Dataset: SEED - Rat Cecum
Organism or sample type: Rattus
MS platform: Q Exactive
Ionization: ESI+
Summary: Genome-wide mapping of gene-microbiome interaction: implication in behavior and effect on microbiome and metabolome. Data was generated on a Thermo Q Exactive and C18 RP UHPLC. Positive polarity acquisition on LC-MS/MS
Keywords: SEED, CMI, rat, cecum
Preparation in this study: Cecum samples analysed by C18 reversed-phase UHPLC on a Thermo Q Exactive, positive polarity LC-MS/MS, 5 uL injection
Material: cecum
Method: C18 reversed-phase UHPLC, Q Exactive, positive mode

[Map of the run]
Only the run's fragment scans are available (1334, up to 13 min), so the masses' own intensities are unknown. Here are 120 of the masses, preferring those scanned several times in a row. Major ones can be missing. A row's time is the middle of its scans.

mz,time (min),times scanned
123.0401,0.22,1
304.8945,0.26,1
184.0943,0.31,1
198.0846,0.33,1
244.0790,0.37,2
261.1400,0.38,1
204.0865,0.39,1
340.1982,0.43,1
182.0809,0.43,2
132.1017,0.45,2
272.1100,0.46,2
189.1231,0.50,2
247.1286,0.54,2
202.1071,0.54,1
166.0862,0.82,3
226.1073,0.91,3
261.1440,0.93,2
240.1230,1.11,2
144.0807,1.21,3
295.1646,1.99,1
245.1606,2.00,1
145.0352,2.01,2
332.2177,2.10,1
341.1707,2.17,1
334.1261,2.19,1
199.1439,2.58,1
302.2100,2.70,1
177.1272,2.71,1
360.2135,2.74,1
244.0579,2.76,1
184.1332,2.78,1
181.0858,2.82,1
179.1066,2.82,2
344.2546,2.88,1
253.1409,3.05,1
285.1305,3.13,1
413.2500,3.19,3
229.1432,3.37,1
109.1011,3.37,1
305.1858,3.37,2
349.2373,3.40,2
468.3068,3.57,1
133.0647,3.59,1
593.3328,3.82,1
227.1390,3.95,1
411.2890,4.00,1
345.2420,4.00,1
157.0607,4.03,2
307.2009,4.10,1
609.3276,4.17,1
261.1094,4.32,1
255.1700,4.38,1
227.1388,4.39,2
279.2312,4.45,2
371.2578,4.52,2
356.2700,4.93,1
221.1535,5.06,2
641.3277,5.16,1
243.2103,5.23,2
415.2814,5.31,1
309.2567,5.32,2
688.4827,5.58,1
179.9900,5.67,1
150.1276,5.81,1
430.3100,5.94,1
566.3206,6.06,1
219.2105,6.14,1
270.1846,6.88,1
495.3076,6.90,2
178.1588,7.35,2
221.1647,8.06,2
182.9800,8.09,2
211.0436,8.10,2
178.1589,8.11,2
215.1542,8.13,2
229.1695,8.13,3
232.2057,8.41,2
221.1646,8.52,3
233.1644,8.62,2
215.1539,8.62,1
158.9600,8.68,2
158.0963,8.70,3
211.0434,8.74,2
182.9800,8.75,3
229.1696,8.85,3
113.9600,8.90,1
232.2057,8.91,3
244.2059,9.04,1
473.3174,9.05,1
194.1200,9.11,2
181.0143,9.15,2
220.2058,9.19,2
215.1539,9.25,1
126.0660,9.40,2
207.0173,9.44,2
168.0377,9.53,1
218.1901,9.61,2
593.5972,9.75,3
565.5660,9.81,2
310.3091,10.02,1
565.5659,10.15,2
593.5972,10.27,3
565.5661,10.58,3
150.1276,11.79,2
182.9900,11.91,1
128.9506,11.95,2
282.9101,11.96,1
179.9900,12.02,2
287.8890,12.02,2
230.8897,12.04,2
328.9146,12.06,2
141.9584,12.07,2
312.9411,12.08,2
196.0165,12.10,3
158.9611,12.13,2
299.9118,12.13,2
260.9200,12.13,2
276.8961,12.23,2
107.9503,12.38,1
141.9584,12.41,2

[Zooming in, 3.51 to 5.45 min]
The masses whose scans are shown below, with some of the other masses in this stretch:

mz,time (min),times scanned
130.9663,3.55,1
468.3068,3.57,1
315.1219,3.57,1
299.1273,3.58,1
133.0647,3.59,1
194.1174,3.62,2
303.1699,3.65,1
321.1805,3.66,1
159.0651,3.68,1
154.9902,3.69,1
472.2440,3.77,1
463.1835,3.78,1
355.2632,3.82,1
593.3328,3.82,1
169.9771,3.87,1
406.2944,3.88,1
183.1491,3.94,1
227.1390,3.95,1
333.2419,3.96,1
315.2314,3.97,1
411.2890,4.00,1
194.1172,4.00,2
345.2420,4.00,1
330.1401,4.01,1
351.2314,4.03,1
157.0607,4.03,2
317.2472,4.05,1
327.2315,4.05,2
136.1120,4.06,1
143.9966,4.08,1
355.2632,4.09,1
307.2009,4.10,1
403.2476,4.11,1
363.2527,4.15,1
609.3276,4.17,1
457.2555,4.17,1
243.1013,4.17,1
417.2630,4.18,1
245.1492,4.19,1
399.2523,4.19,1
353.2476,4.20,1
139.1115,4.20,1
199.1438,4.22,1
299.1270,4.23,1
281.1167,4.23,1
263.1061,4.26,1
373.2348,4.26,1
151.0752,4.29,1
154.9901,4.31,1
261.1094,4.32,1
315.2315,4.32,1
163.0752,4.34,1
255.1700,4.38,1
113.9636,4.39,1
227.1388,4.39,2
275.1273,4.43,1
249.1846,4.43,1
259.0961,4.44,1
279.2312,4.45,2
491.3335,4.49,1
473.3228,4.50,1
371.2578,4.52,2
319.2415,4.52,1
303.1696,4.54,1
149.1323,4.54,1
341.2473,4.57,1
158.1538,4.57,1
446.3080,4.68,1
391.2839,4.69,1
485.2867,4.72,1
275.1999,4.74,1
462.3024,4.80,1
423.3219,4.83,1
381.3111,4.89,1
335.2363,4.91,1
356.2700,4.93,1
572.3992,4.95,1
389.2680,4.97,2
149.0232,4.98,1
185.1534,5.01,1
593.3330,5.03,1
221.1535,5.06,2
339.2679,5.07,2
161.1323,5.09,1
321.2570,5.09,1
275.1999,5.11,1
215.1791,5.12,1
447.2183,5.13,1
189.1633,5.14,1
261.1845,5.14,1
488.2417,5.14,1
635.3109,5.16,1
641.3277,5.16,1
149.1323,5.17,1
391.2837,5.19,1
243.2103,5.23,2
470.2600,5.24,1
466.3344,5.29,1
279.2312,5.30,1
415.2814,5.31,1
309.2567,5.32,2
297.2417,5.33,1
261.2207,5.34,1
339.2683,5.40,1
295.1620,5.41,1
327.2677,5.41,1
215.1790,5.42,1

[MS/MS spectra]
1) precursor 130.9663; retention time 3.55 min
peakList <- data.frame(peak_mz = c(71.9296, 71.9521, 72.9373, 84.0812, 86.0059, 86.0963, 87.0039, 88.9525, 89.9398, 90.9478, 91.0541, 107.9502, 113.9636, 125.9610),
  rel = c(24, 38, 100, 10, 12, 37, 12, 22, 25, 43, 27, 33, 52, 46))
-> Likely inorganic or metal-containing ion. (p = 0.80)

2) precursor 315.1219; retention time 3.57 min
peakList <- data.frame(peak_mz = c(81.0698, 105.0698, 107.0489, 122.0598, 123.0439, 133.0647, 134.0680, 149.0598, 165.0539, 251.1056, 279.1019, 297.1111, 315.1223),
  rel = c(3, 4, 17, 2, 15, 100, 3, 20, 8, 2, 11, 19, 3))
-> Ion C18H19O5+, likely [M+H]+ of C18H18O5; structure open. (p = 0.98).
Fragment ions: 315.1223: C18H19O5+ (precursor); 297.1111: C18H17O4+ loss of H2O; 279.1019: C18H15O3+ loss of 2 H2O; 165.0539: C9H9O3+ loss of C9H10O2; 149.0598: C9H9O2+ loss of C9H10O3; 133.0647: C9H9O+ loss of C9H10O4; 123.0439: C7H7O2+ loss of C11H12O3; 107.0489: C7H7O+
Candidates for C18H18O5 [M+H]+, with the chance of each: 5-Hydroxyenterolactone, O=C1OCC(Cc2cccc(O)c2)C1Cc1cc(O)cc(O)c1, p=0.26; 4'-Hydroxyenterolactone, O=C1OCC(Cc2ccc(O)c(O)c2)C1Cc1cccc(O)c1, p=0.10; 4-Hydroxyenterolactone, O=C1OCC(Cc2cccc(O)c2)C1Cc1ccc(O)c(O)c1, p=0.08; 6'-Hydroxyenterolactone, O=C1OCC(Cc2cc(O)ccc2O)C1Cc1cccc(O)c1, p=0.04; 6-Hydroxyenterolactone, O=C1OCC(Cc2cccc(O)c2)C1Cc1cc(O)ccc1O, p=0.04; none of these, p=0.48

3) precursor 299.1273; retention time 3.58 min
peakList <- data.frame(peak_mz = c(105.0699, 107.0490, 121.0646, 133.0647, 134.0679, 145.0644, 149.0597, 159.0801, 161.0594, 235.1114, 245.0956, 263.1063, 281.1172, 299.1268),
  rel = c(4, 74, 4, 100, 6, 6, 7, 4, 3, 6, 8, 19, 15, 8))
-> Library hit: Enterolactone; C18H18O4; [M+H]+; O=C1OCC(Cc2cccc(O)c2)C1Cc1cccc(O)c1.
Fragment ions: 299.1268: C18H19O4+ (precursor); 281.1172: C18H17O3+ loss of H2O; 263.1063: C18H15O2+ loss of 2 H2O; 245.0956: C18H13O+ loss of 3 H2O; 235.1114: C17H15O+ loss of CH2O2 + H2O; 161.0594: C10H9O2+ loss of C8H10O2; 159.0801: C11H11O+ loss of C7H8O3; 149.0597: C9H9O2+ loss of C9H10O2; 145.0644: C10H9O+ loss of C8H10O3; 133.0647: C9H9O+ loss of C9H10O3; 121.0646: C8H9O+ loss of C10H10O3; 107.0490: C7H7O+ (piece *Cc1cccc(O)c1); 105.0699: C8H9+ loss of C10H10O4

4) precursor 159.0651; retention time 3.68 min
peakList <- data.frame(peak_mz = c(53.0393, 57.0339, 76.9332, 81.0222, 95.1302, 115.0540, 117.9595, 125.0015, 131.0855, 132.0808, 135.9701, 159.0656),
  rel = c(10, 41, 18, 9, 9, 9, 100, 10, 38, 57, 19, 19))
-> Best ion formula, uncertain: C7H11O4+. This scan alone may not settle the call.

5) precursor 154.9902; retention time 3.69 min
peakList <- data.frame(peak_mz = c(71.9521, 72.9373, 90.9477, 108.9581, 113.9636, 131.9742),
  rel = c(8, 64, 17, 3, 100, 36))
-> Likely inorganic or metal-containing ion. (p = 0.80)

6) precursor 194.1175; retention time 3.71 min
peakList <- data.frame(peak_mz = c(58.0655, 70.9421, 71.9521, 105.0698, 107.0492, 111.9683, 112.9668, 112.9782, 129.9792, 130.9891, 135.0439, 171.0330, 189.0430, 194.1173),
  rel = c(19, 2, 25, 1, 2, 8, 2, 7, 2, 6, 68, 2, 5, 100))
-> Ion C11H16NO2+, likely [M]+ of C11H16NO2; structure open. (p = 0.81).
Fragment ions: 194.1173: C11H16NO2+ (precursor); 135.0439: C8H7O2+ loss of C3H9N; 58.0655: C3H8N+ loss of C8H8O2
Candidates for C11H16NO2 [M]+, with the chance of each: (4-carboxyphenyl)methyl-trimethylazanium, C[N+](C)(C)Cc1ccc(C(=O)O)cc1, p=0.48; (3-carboxyphenyl)methyl-trimethylazanium, C[N+](C)(C)Cc1cccc(C(=O)O)c1, p=0.03; none of these, p=0.49

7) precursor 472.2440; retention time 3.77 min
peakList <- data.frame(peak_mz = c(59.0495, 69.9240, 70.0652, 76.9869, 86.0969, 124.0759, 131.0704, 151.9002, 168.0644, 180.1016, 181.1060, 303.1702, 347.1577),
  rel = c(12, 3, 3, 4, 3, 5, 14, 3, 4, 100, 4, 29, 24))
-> Formula candidates: C25H34N3O6+ 0.31. Small ions: 131.0704 C6H11O3+, 59.0495 C3H7O+.

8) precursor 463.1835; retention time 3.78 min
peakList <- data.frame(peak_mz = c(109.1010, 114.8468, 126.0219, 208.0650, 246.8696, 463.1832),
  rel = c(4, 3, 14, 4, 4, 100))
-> Tentatively Diferuloyl putrescine, COc1cc(C=CC(=O)NCCCCNC(=O)C=Cc2ccc(O)c(OC)c2)ccc1O (C24H28N2O6, [M+Na]+). Another ion of the same compound would help confirm this. (p = 0.53).
Fragment ions: 463.1832: C24H28N2NaO6+ (precursor); 109.1010: C8H13+

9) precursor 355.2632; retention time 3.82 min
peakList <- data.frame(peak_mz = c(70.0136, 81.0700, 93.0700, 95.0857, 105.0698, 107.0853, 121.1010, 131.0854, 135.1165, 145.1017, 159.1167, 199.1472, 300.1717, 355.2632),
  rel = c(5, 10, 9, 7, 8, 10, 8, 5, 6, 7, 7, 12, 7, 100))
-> Ion formula C24H35O2+; adduct and structure open. (p = 1.00).
Fragment ions: 355.2632: C24H35O2+ (precursor); 199.1472: C15H19+ loss of C9H16O2; 159.1167: C12H15+ loss of C12H20O2; 145.1017: C11H13+; 135.1165: C10H15+; 131.0854: C10H11+; 121.1010: C9H13+; 107.0853: C8H11+; 105.0698: C8H9+; 95.0857: C7H11+; 93.0700: C7H9+; 81.0700: C6H9+
Candidates for C24H38O4 [M+H-2H2O]+, with the chance of each: Apocholic acid, CC(CCC(=O)O)C1CCC2=C3CCC4CC(O)CCC4(C)C3CC(O)C21C, p=0.07; 3a,7k-chenodeoxy-cholic-acid, CC(CCC(=O)O)C1CCC2C3C(=O)CC4CC(O)CCC4(C)C3CCC12C, p=0.04; none of these, p=0.89

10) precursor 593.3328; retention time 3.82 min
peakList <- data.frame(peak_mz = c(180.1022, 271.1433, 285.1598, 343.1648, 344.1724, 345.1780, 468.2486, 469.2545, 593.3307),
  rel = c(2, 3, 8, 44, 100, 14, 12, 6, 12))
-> Ion C33H45N4O6+, likely [M+H]+ of C33H44N4O6; structure open. (p = 0.74).
Fragment ions: 593.3307: C33H45N4O6+ (precursor); 468.2486: C26H34N3O5+ loss of C7H11NO; 344.1724: C19H24N2O4+•; 343.1648: C19H23N2O4+; 285.1598: C17H21N2O2+
Candidates for C33H44N4O6 [M+H]+, with the chance of each: CCC1=C(C)C(Cc2[nH]c(C=C3N=C(CC4NC(=O)C(C)C4CC)C(C)=C3CCC(=O)O)c(CCC(=O)O)c2C)NC1=O (in silico), p=0.16; none of these, p=0.84

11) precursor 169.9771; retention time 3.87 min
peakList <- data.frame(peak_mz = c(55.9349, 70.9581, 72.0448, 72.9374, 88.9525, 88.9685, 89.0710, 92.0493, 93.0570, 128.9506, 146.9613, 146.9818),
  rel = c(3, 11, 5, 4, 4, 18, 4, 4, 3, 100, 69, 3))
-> Likely inorganic or metal-containing ion. (p = 0.80)

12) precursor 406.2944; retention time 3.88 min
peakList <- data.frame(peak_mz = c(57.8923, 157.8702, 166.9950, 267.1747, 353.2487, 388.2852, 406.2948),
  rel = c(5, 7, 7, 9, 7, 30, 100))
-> Best ion formula, uncertain: C24H40NO4+.

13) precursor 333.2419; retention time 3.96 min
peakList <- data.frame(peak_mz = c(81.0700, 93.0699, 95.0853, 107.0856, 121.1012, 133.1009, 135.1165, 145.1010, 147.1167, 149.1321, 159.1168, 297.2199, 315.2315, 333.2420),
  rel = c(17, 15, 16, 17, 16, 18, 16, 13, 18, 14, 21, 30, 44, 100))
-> Ion formula C21H33O3+; adduct and structure open. (p = 1.00).
Fragment ions: 333.2420: C21H33O3+ (precursor); 315.2315: C21H31O2+ loss of H2O; 297.2199: C21H29O+ loss of 2 H2O; 159.1168: C12H15+ loss of C9H18O3; 149.1321: C11H17+ loss of C10H16O3; 147.1167: C11H15+ loss of C10H18O3; 145.1010: C11H13+ loss of C10H20O3; 135.1165: C10H15+ loss of C11H18O3; 133.1009: C10H13+; 121.1012: C9H13+; 107.0856: C8H11+; 95.0853: C7H11+; 93.0699: C7H9+; 81.0700: C6H9+

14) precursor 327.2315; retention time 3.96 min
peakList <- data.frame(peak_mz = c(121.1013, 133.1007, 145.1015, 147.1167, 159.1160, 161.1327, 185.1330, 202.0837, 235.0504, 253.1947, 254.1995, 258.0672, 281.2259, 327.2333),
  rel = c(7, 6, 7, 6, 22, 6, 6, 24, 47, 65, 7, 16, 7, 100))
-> Ion formula C22H31O2+; adduct and structure open. (p = 1.00).
Fragment ions: 327.2333: C22H31O2+ (precursor); 281.2259: C21H29+ loss of CH2O2; 253.1947: C19H25+ loss of C3H6O2; 185.1330: C14H17+ loss of C8H14O2; 161.1327: C12H17+ loss of C10H14O2; 159.1160: C12H15+ loss of C10H16O2; 147.1167: C11H15+ loss of C11H16O2; 145.1015: C11H13+ loss of C11H18O2; 133.1007: C10H13+ loss of C12H18O2; 121.1013: C9H13+

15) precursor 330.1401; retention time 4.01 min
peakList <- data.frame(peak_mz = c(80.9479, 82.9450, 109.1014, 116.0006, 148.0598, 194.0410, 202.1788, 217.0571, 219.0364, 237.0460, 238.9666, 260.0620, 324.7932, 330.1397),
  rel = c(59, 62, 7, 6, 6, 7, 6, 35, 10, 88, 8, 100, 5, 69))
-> Ion formula C12H20N5O6+; adduct and structure open. Another ion of the same compound would help confirm this.

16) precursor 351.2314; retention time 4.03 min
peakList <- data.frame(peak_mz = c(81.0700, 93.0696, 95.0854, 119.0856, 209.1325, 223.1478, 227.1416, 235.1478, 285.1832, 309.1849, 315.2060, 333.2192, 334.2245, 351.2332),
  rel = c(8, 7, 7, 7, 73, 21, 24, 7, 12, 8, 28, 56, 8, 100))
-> Ion formula C24H31O2+; adduct and structure open.

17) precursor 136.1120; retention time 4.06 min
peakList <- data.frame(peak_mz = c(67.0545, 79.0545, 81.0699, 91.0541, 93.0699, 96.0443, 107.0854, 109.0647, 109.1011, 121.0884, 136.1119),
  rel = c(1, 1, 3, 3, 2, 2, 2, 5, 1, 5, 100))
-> Ion formula C9H14N+; adduct and structure open. (p = 1.00).
Fragment ions: 136.1119: C9H14N+ (precursor); 121.0884: C8H11N+•; 109.1011: C8H13+ loss of HCN; 107.0854: C8H11+ loss of CH3N; 93.0699: C7H9+ loss of C2H5N; 91.0541: C7H7+ loss of C2H7N; 81.0699: C6H9+ loss of C3H5N; 79.0545: C6H7+ loss of C3H7N; 67.0545: C5H7+ loss of C4H7N

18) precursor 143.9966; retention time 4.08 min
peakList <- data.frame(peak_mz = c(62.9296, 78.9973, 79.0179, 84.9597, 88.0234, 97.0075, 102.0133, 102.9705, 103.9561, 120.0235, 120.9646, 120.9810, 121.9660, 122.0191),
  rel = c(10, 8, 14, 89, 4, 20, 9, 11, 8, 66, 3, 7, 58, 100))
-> Likely inorganic or metal-containing ion. This scan alone may not settle the call. (p = 0.78)

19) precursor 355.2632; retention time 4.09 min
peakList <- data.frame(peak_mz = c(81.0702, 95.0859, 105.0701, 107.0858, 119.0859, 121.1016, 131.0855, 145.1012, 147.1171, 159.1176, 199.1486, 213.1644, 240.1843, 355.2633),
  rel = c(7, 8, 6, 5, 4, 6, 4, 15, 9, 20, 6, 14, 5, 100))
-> Ion formula C24H35O2+; adduct and structure open. (p = 1.00). Likely class: Steroids and steroid derivatives.
Fragment ions: 355.2633: C24H35O2+ (precursor); 213.1644: C16H21+ loss of C8H14O2; 199.1486: C15H19+ loss of C9H16O2; 159.1176: C12H15+ loss of C12H20O2; 147.1171: C11H15+; 145.1012: C11H13+; 131.0855: C10H11+; 121.1016: C9H13+; 119.0859: C9H11+; 107.0858: C8H11+; 105.0701: C8H9+; 95.0859: C7H11+; 81.0702: C6H9+

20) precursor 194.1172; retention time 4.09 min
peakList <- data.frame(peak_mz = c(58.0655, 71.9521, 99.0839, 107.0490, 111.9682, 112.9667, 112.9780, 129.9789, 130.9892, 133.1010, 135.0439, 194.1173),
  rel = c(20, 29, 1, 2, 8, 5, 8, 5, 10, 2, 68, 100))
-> Ion C11H16NO2+, likely [M]+ of C11H16NO2; structure open. (p = 0.81).
Fragment ions: 194.1173: C11H16NO2+ (precursor); 135.0439: C8H7O2+ loss of C3H9N; 58.0655: C3H8N+ loss of C8H8O2
Candidates for C11H16NO2 [M]+, with the chance of each: (4-carboxyphenyl)methyl-trimethylazanium, C[N+](C)(C)Cc1ccc(C(=O)O)cc1, p=0.48; (3-carboxyphenyl)methyl-trimethylazanium, C[N+](C)(C)Cc1cccc(C(=O)O)c1, p=0.03; none of these, p=0.49

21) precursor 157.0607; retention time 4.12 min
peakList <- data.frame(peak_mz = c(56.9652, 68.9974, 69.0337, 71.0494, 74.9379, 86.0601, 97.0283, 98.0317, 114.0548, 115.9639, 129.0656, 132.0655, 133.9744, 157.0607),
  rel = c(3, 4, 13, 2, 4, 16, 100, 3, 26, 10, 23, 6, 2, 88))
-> Ion C6H9N2O3+, likely [M+H]+ of C6H8N2O3; structure open. (p = 0.98). Likely class: Diazines.
Fragment ions: 157.0607: C6H9N2O3+ (precursor); 129.0656: C5H9N2O2+ loss of CO; 114.0548: C5H8NO2+ loss of HNCO; 97.0283: C5H5O2+ loss of CH4N2O; 86.0601: C4H8NO+ loss of C2HNO2; 69.0337: C4H5O+ loss of C2H4N2O2; 68.9974: C3HO2+ loss of C3H8N2O
Candidates for C6H8N2O3 [M+H]+, with the chance of each: 5-ethyl-1,3-diazinane-2,4,6-trione, CCC1C(=O)NC(=O)NC1=O, p=0.44; 6-(hydroxymethylidene)-5-methyl-1,3-diazinane-2,4-dione, CC1C(=O)NC(=O)NC1=CO, p=0.09; 4-methyl-2,6-dioxo-1,3-diazinane-5-carbaldehyde, CC1NC(=O)NC(=O)C1C=O, p=0.04; none of these, p=0.43

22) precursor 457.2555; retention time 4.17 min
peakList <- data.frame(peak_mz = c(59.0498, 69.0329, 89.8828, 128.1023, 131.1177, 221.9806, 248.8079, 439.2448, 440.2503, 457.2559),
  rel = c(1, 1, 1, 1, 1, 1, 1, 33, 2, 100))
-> Best ion formula, uncertain: C25H38NaO6+. (p = 0.84).
Fragment ions: 457.2559: C25H38NaO6+ (precursor); 439.2448: C25H36NaO5+ loss of H2O

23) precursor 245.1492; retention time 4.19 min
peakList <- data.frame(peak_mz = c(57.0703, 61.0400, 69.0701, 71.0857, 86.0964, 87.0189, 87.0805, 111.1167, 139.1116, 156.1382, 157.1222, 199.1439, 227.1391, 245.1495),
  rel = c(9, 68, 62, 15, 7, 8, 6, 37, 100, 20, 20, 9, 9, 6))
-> Tentatively 2-(carbamoylcarbamoyl)-2-ethyl-3-methylhexanoic acid, CCCC(C)C(CC)(C(=O)O)C(=O)NC(N)=O (C11H20N2O4, [M+H]+). (p = 0.67).
Fragment ions: 245.1495: C11H21N2O4+ (precursor); 227.1391: C11H19N2O3+ loss of H2O; 199.1439: C10H19N2O2+ loss of CH2O2; 157.1222: C9H17O2+ loss of C2H4N2O2; 156.1382: C9H18NO+ loss of C2H3NO3; 139.1116: C9H15O+ loss of C2H6N2O3; 111.1167: C8H15+ loss of C3H6N2O4; 87.0805: C5H11O+ loss of C6H10N2O3; 87.0189: C2H3N2O2+ loss of C9H18O2; 86.0964: C5H12N+ loss of C6H9NO4; 71.0857: C5H11+ loss of C6H10N2O4; 69.0701: C5H9+ loss of C6H12N2O4; 57.0703: C4H9+ loss of C7H12N2O4
Candidates for C11H20N2O4 [M+H]+, with the chance of each: 2-(carbamoylcarbamoyl)-2-ethyl-3-methylhexanoic acid, CCCC(C)C(CC)(C(=O)O)C(=O)NC(N)=O, p=0.67; none of these, p=0.33

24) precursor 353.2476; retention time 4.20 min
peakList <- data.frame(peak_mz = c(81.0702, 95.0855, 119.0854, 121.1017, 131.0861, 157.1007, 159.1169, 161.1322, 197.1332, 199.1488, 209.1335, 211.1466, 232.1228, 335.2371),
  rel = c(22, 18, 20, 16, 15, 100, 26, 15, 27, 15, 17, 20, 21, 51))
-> Ion formula C24H33O2+; adduct and structure open. (p = 0.99).
Fragment ions: 335.2371: C24H31O+ loss of H2O; 199.1488: C15H19+ loss of C9H14O2; 197.1332: C15H17+ loss of C9H16O2; 161.1322: C12H17+ loss of C12H16O2; 159.1169: C12H15+ loss of C12H18O2; 157.1007: C12H13+ loss of C12H20O2; 131.0861: C10H11+; 121.1017: C9H13+; 119.0854: C9H11+; 95.0855: C7H11+; 81.0702: C6H9+

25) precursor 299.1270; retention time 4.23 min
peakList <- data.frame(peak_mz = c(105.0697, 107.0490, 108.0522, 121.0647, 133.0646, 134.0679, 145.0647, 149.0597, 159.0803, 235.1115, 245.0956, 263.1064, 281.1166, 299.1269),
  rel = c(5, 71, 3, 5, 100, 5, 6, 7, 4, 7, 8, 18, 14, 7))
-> [M+H]+ of Enterolactone (C18H18O4); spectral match. O=C1OCC(Cc2cccc(O)c2)C1Cc1cccc(O)c1.
Fragment ions: 299.1269: C18H19O4+ (precursor); 281.1166: C18H17O3+ loss of H2O; 263.1064: C18H15O2+ loss of 2 H2O; 245.0956: C18H13O+ loss of 3 H2O; 235.1115: C17H15O+ loss of CH2O2 + H2O; 159.0803: C11H11O+ loss of C7H8O3; 149.0597: C9H9O2+ loss of C9H10O2; 145.0647: C10H9O+ loss of C8H10O3; 133.0646: C9H9O+ loss of C9H10O3; 121.0647: C8H9O+ loss of C10H10O3; 107.0490: C7H7O+ (piece *Cc1cccc(O)c1); 105.0697: C8H9+ loss of C10H10O4

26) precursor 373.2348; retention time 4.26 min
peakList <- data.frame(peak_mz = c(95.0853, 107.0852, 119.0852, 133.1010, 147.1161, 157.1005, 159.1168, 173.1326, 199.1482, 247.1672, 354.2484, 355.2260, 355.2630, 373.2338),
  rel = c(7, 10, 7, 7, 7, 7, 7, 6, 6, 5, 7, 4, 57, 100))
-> Best ion formula, uncertain: C21H34NaO4+.

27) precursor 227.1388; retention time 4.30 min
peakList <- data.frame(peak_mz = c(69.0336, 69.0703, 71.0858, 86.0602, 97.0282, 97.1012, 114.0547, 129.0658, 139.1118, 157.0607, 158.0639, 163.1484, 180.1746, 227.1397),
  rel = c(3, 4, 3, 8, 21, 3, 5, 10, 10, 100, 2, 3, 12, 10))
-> Likely pentobarbital, CCCC(C)C1(CC)C(=O)NC(=O)NC1=O (C11H18N2O3, [M+H]+). (p = 0.82).
Fragment ions: 227.1397: C11H19N2O3+ (precursor); 157.0607: C6H9N2O3+ (piece *C1(CC)C(=O)NC(=O)NC1=O); 139.1118: C9H15O+ loss of C2H4N2O2; 129.0658: C5H9N2O2+ loss of C6H10O; 114.0547: C5H8NO2+ loss of C6H11NO; 97.0282: C5H5O2+ loss of C6H14N2O; 86.0602: C4H8NO+ loss of C7H11NO2; 69.0703: C5H9+ loss of C6H10N2O3
Candidates for C11H18N2O3 [M+H]+, with the chance of each: pentobarbital, CCCC(C)C1(CC)C(=O)NC(=O)NC1=O, p=0.82; 5-ethyl-5-pentan-3-yl-1,3-diazinane-2,4,6-trione, CCC(CC)C1(CC)C(=O)NC(=O)NC1=O, p=0.04; Amobarbital, CCC1(CCC(C)C)C(=O)N=C(O)NC1=O, p=0.03; none of these, p=0.11

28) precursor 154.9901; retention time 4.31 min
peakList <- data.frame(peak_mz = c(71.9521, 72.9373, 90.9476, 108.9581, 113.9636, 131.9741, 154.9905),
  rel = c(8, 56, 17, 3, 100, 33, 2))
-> Likely inorganic or metal-containing ion. (p = 0.80)

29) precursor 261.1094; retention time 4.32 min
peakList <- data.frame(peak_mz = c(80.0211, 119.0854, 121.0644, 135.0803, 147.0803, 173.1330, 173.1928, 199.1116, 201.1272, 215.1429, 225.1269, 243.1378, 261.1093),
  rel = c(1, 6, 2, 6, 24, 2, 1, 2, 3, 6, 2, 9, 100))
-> Ion C13H18NaO4+, likely [M+Na]+ of C13H18O4; structure open. (p = 0.76).
Fragment ions: 261.1093: C13H18NaO4+ (precursor); 147.0803: C10H11O+ loss of C3H7NaO3; 135.0803: C9H11O+ loss of C4H7NaO3; 121.0644: C8H9O+ loss of C5H9NaO3; 119.0854: C9H11+ loss of C4H7NaO4

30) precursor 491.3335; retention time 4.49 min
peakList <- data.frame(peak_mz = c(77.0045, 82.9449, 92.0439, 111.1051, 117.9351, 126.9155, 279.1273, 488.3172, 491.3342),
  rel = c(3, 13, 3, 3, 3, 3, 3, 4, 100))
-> Best ion formula, uncertain: C27H48NaO6+. Another ion of the same compound would help confirm this.

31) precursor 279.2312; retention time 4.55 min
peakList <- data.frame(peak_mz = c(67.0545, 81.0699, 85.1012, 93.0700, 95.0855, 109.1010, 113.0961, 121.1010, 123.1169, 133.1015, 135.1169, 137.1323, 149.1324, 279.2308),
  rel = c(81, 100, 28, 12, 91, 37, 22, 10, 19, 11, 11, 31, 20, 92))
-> Ion formula C18H31O2+; adduct and structure open. (p = 1.00).
Fragment ions: 279.2308: C18H31O2+ (precursor); 149.1324: C11H17+ loss of C7H14O2; 137.1323: C10H17+ loss of C8H14O2; 135.1169: C10H15+ loss of C8H16O2; 133.1015: C10H13+ loss of C8H18O2; 123.1169: C9H15+ loss of C9H16O2; 121.1010: C9H13+ loss of C9H18O2; 113.0961: C7H13O+ loss of C11H18O; 109.1010: C8H13+ loss of C10H18O2; 95.0855: C7H11+ loss of C11H20O2; 93.0700: C7H9+ loss of C11H22O2; 85.1012: C6H13+ loss of C12H18O2; 81.0699: C6H9+ loss of C12H22O2; 67.0545: C5H7+

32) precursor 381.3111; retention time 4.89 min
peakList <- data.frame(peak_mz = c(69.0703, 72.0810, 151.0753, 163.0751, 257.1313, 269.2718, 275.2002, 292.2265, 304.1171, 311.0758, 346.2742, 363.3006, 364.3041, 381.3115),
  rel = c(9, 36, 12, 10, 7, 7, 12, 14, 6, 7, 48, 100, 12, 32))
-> Ion C22H41N2O3+, likely [M+H]+ of C22H40N2O3; structure open. (p = 0.92).
Fragment ions: 381.3115: C22H41N2O3+ (precursor); 363.3006: C22H39N2O2+ loss of H2O; 346.2742: C22H36NO2+ loss of H2O + NH3; 292.2265: C18H30NO2+ loss of C4H11NO; 163.0751: C10H11O2+; 151.0753: C9H11O2+; 72.0810: C4H10N+; 69.0703: C5H9+

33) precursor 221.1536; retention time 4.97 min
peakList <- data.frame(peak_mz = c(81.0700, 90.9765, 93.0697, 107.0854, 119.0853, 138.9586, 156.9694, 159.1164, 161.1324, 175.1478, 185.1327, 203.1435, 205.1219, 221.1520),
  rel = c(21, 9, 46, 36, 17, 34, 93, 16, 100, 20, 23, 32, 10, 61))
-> Ion formula C14H21O2+; adduct and structure open. (p = 1.00).
Fragment ions: 221.1520: C14H21O2+ (precursor); 205.1219: C13H17O2+ loss of CH4; 203.1435: C14H19O+ loss of H2O; 185.1327: C14H17+ loss of 2 H2O; 175.1478: C13H19+ loss of CH2O2; 161.1324: C12H17+ loss of C2H4O2; 159.1164: C12H15+ loss of C2H6O2; 119.0853: C9H11+ loss of C5H10O2; 107.0854: C8H11+ loss of C6H10O2; 93.0697: C7H9+ loss of C7H12O2; 81.0700: C6H9+ loss of C8H12O2

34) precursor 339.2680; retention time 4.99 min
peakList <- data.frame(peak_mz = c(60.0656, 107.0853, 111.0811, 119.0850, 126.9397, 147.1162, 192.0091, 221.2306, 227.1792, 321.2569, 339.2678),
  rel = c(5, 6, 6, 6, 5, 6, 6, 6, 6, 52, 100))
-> Ion formula C24H35O+; adduct and structure open. (p = 0.93).
Fragment ions: 339.2678: C24H35O+ (precursor); 321.2569: C24H33+ loss of H2O; 227.1792: C17H23+ loss of C7H12O; 147.1162: C11H15+ loss of C13H20O; 119.0850: C9H11+; 111.0811: C7H11O+; 107.0853: C8H11+
Candidates, with the chance of each: CC(CCC=O)C1CCC2C3CCC4CC(O)CCC4(C)C3CC(=O)C12C as [M+H-2H2O]+, p=0.07; C=C1C=C2C3(CCC(CCO)C3)CCC3CC=CC4(C1C4(C)C)C23C as [M+H]+ (in silico), p=0.03; none of these, p=0.90

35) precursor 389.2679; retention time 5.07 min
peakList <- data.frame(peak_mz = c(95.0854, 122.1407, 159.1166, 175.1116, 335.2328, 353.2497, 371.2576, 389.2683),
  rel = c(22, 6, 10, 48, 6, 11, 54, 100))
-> Ion formula C24H37O4+; adduct and structure open. (p = 1.00).
Fragment ions: 389.2683: C24H37O4+ (precursor); 371.2576: C24H35O3+ loss of H2O; 175.1116: C12H15O+; 159.1166: C12H15+; 95.0854: C7H11+

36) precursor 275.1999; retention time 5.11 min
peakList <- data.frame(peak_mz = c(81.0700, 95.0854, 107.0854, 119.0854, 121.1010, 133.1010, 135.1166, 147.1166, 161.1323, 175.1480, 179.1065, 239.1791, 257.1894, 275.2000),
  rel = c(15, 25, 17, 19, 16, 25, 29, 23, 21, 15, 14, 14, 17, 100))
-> Ion formula C18H27O2+; adduct and structure open. (p = 1.00).
Fragment ions: 275.2000: C18H27O2+ (precursor); 257.1894: C18H25O+ loss of H2O; 239.1791: C18H23+ loss of 2 H2O; 179.1065: C11H15O2+ loss of C7H12; 175.1480: C13H19+ loss of C5H8O2; 161.1323: C12H17+ loss of C6H10O2; 147.1166: C11H15+ loss of C7H12O2; 135.1166: C10H15+ loss of C8H12O2; 133.1010: C10H13+ loss of C8H14O2; 121.1010: C9H13+ loss of C9H14O2; 119.0854: C9H11+ loss of C9H16O2; 107.0854: C8H11+ loss of C10H16O2; 95.0854: C7H11+ loss of C11H16O2; 81.0700: C6H9+ loss of C12H18O2

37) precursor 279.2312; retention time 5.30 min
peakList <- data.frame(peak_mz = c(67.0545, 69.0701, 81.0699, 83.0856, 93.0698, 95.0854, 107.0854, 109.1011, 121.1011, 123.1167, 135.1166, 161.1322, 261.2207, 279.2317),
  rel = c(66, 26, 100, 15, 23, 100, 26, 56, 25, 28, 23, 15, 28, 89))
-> Ion formula C18H31O2+; adduct and structure open. (p = 1.00). Likely class: Fatty Acyls.
Fragment ions: 279.2317: C18H31O2+ (precursor); 261.2207: C18H29O+ loss of H2O; 161.1322: C12H17+ loss of C6H14O2; 135.1166: C10H15+ loss of C8H16O2; 123.1167: C9H15+ loss of C9H16O2; 121.1011: C9H13+ loss of C9H18O2; 109.1011: C8H13+ loss of C10H18O2; 107.0854: C8H11+ loss of C10H20O2; 95.0854: C7H11+ loss of C11H20O2; 93.0698: C7H9+ loss of C11H22O2; 83.0856: C6H11+ loss of C12H20O2; 81.0699: C6H9+ loss of C12H22O2; 69.0701: C5H9+; 67.0545: C5H7+

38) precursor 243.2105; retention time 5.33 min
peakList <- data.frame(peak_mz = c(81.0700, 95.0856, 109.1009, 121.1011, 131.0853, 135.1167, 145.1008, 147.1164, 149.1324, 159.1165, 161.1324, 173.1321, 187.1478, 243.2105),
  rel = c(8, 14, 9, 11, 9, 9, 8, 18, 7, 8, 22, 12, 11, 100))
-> Ion formula C18H27+; adduct and structure open. (p = 1.00).
Fragment ions: 243.2105: C18H27+ (precursor); 187.1478: C14H19+ loss of C4H8; 173.1321: C13H17+ loss of C5H10; 161.1324: C12H17+ loss of C6H10; 159.1165: C12H15+ loss of C6H12; 149.1324: C11H17+ loss of C7H10; 147.1164: C11H15+ loss of C7H12; 145.1008: C11H13+ loss of C7H14; 135.1167: C10H15+ loss of C8H12; 131.0853: C10H11+ loss of C8H16; 121.1011: C9H13+ loss of C9H14; 109.1009: C8H13+ loss of C10H14; 95.0856: C7H11+ loss of C11H16; 81.0700: C6H9+ loss of C12H18

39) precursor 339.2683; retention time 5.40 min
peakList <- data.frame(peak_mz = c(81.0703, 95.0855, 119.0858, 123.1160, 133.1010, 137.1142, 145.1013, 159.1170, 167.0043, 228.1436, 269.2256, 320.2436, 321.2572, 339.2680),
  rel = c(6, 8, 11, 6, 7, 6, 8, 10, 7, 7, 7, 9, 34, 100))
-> Best ion formula, uncertain: C24H35O+. (p = 0.70).
Fragment ions: 339.2680: C24H35O+ (precursor); 321.2572: C24H33+ loss of H2O; 269.2256: C20H29+ loss of C4H6O; 159.1170: C12H15+ loss of C12H20O; 145.1013: C11H13+ loss of C13H22O; 133.1010: C10H13+; 123.1160: C9H15+; 119.0858: C9H11+; 95.0855: C7H11+; 81.0703: C6H9+

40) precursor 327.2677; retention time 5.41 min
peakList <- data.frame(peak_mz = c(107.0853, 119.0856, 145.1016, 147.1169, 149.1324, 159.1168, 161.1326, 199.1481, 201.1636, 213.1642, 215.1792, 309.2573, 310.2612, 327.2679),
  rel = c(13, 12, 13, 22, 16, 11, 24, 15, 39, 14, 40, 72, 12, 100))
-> Ion formula C23H35O+; adduct and structure open. (p = 0.98). Likely class: Steroids and steroid derivatives.
Fragment ions: 327.2679: C23H35O+ (precursor); 309.2573: C23H33+ loss of H2O; 215.1792: C16H23+ loss of C7H12O; 213.1642: C16H21+ loss of C7H14O; 201.1636: C15H21+ loss of C8H14O; 199.1481: C15H19+ loss of C8H16O; 161.1326: C12H17+ loss of C11H18O; 159.1168: C12H15+ loss of C11H20O; 149.1324: C11H17+ loss of C12H18O; 147.1169: C11H15+ loss of C12H20O; 145.1016: C11H13+ loss of C12H22O; 119.0856: C9H11+; 107.0853: C8H11+
Candidates, with the chance of each: C=C1C=CCC23CCC4C(CCC5CC(O)CCC54C)C2CCC13 as [M+H]+, p=0.18; C#CC(C)C1CCC2C3CC=C4CC(O)CCC4(C)C3CCC12C as [M+H]+, p=0.09; CC1CC(O)CC2CCC3=C4CCC5CCCCC5C4=CCC3C12 as [M+H]+, p=0.05; C=C=CC(O)C1CCC2C3CCC4CC(O)CCC4(C)C3CCC12C as [M+H-H2O]+, p=0.04; none of these, p=0.64

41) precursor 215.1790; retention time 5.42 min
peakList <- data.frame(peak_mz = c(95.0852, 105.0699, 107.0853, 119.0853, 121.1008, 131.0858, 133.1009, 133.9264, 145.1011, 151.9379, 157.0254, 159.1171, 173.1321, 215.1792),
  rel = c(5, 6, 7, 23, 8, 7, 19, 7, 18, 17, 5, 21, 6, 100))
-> Ion formula C16H23+; adduct and structure open. (p = 1.00).
Fragment ions: 215.1792: C16H23+ (precursor); 173.1321: C13H17+ loss of C3H6; 159.1171: C12H15+ loss of C4H8; 145.1011: C11H13+ loss of C5H10; 133.1009: C10H13+ loss of C6H10; 131.0858: C10H11+ loss of C6H12; 121.1008: C9H13+ loss of C7H10; 119.0853: C9H11+ loss of C7H12; 107.0853: C8H11+ loss of C8H12; 105.0699: C8H9+ loss of C8H14; 95.0852: C7H11+ loss of C9H12

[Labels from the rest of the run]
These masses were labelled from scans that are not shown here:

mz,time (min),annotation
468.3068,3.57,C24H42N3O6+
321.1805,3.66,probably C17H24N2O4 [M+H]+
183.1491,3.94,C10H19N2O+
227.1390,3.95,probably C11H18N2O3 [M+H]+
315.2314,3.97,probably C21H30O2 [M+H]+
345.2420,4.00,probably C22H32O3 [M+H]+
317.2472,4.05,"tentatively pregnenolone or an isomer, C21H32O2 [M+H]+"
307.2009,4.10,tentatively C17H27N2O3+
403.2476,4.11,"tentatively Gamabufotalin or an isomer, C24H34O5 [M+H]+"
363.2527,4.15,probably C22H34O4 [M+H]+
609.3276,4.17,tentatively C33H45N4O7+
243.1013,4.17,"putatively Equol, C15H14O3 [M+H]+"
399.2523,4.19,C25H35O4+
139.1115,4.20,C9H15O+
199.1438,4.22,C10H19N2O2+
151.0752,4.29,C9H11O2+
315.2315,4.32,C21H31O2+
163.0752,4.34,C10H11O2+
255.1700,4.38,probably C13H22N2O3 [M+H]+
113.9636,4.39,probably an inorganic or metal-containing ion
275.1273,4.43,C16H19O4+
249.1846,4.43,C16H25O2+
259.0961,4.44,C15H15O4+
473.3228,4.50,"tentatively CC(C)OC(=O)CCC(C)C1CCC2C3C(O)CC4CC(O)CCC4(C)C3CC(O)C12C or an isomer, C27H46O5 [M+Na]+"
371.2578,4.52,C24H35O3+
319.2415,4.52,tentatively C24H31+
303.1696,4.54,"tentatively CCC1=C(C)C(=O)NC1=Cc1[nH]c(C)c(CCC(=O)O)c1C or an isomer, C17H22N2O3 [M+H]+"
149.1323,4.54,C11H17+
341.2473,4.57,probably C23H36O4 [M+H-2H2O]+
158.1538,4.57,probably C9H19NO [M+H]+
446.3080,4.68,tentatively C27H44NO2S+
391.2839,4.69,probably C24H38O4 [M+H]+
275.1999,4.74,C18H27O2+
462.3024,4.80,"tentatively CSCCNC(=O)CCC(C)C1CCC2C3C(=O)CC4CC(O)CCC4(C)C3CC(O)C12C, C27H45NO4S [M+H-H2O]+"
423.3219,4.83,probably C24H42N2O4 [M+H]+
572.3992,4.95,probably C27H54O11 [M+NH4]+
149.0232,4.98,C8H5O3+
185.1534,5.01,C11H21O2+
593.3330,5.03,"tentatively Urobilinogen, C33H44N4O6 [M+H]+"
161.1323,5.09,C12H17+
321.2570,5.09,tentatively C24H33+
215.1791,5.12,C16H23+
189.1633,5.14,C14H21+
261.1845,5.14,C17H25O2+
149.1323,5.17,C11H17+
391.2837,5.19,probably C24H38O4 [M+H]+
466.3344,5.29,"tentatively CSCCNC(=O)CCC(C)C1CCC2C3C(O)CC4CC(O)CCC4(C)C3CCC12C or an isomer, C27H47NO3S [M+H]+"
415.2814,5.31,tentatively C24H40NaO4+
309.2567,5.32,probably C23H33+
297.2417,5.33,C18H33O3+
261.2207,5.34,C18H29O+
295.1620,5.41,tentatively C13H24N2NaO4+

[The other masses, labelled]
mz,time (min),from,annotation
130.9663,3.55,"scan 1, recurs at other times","probably an inorganic or metal-containing ion (perhaps background, or a peak's tail)"
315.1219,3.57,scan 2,probably C18H18O5 [M+H]+
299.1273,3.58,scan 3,"putatively Enterolactone, C18H18O4 [M+H]+"
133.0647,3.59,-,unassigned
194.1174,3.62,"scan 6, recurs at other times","probably C11H16NO2 [M]+ (perhaps background, or a peak's tail)"
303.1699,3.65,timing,probably [M+H-H2O]+ of the molecule that gives 321.1805 (C17H24N2O4)
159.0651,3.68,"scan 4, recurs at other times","tentatively C7H11O4+ (perhaps background, or a peak's tail)"
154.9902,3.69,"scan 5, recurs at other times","probably an inorganic or metal-containing ion (perhaps background, or a peak's tail)"
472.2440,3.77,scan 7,unassigned
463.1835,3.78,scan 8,"tentatively Diferuloyl putrescine, C24H28N2O6 [M+Na]+"
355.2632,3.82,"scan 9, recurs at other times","C24H35O2+ (perhaps background, or a peak's tail)"
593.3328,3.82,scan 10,probably C33H44N4O6 [M+H]+
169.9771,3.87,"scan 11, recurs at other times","probably an inorganic or metal-containing ion (perhaps background, or a peak's tail)"
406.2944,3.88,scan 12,tentatively C24H40NO4+
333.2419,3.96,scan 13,C21H33O3+
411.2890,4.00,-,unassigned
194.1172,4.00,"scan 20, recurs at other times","probably C11H16NO2 [M]+ (perhaps background, or a peak's tail)"
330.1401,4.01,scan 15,probably C12H20N5O6+
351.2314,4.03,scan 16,probably C24H31O2+
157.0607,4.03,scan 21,probably C6H8N2O3 [M+H]+
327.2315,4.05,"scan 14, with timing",probably [M+H-H2O]+ of the molecule that gives 345.2420 (C22H32O3)
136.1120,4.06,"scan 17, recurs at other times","C9H14N+ (perhaps background, or a peak's tail)"
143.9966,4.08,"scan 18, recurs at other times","probably an inorganic or metal-containing ion (perhaps background, or a peak's tail)"
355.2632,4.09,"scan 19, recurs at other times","C24H35O2+ (perhaps background, or a peak's tail)"
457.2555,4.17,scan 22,tentatively C25H38NaO6+
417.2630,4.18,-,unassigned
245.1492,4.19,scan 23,"tentatively 2-(carbamoylcarbamoyl)-2-ethyl-3-methylhexanoic acid, C11H20N2O4 [M+H]+"
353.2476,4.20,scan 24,C24H33O2+
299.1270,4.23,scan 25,"putatively Enterolactone, C18H18O4 [M+H]+"
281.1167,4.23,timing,probably [M+H-H2O]+ of the molecule that gives 299.1270 (putatively Enterolactone)
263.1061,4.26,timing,probably [M+H-2H2O]+ of the molecule that gives 299.1270 (putatively Enterolactone)
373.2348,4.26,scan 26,tentatively C21H34NaO4+
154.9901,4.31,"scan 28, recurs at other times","probably an inorganic or metal-containing ion (perhaps background, or a peak's tail)"
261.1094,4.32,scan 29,probably C13H18O4 [M+Na]+
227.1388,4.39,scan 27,"likely pentobarbital, C11H18N2O3 [M+H]+"
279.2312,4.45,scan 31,C18H31O2+
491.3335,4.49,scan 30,tentatively C27H48NaO6+
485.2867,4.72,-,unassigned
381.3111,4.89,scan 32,probably C22H40N2O3 [M+H]+
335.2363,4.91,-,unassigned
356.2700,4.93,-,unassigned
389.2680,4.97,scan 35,C24H37O4+
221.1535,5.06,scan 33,C14H21O2+
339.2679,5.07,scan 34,C24H35O+
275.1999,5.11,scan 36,C18H27O2+
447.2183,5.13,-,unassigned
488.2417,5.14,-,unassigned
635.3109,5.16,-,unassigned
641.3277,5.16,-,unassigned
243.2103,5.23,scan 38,C18H27+
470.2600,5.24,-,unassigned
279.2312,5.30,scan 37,C18H31O2+
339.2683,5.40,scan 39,tentatively C24H35O+
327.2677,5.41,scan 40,C23H35O+
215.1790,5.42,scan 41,C16H23+

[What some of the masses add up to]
- At 3.66 min, 2 masses probably come from one molecule, C17H24N2O4: 321.1805 [M+H]+ and 303.1699 [M+H-H2O]+.
- At 4.00 min, 2 masses probably come from one molecule, C22H32O3: 345.2420 [M+H]+ and 327.2315 [M+H-H2O]+.
- At 4.23 min, 3 masses probably come from one molecule, putatively Enterolactone (C18H18O4): 299.1270 [M+H]+, 281.1167 [M+H-H2O]+ and 263.1061 [M+H-2H2O]+.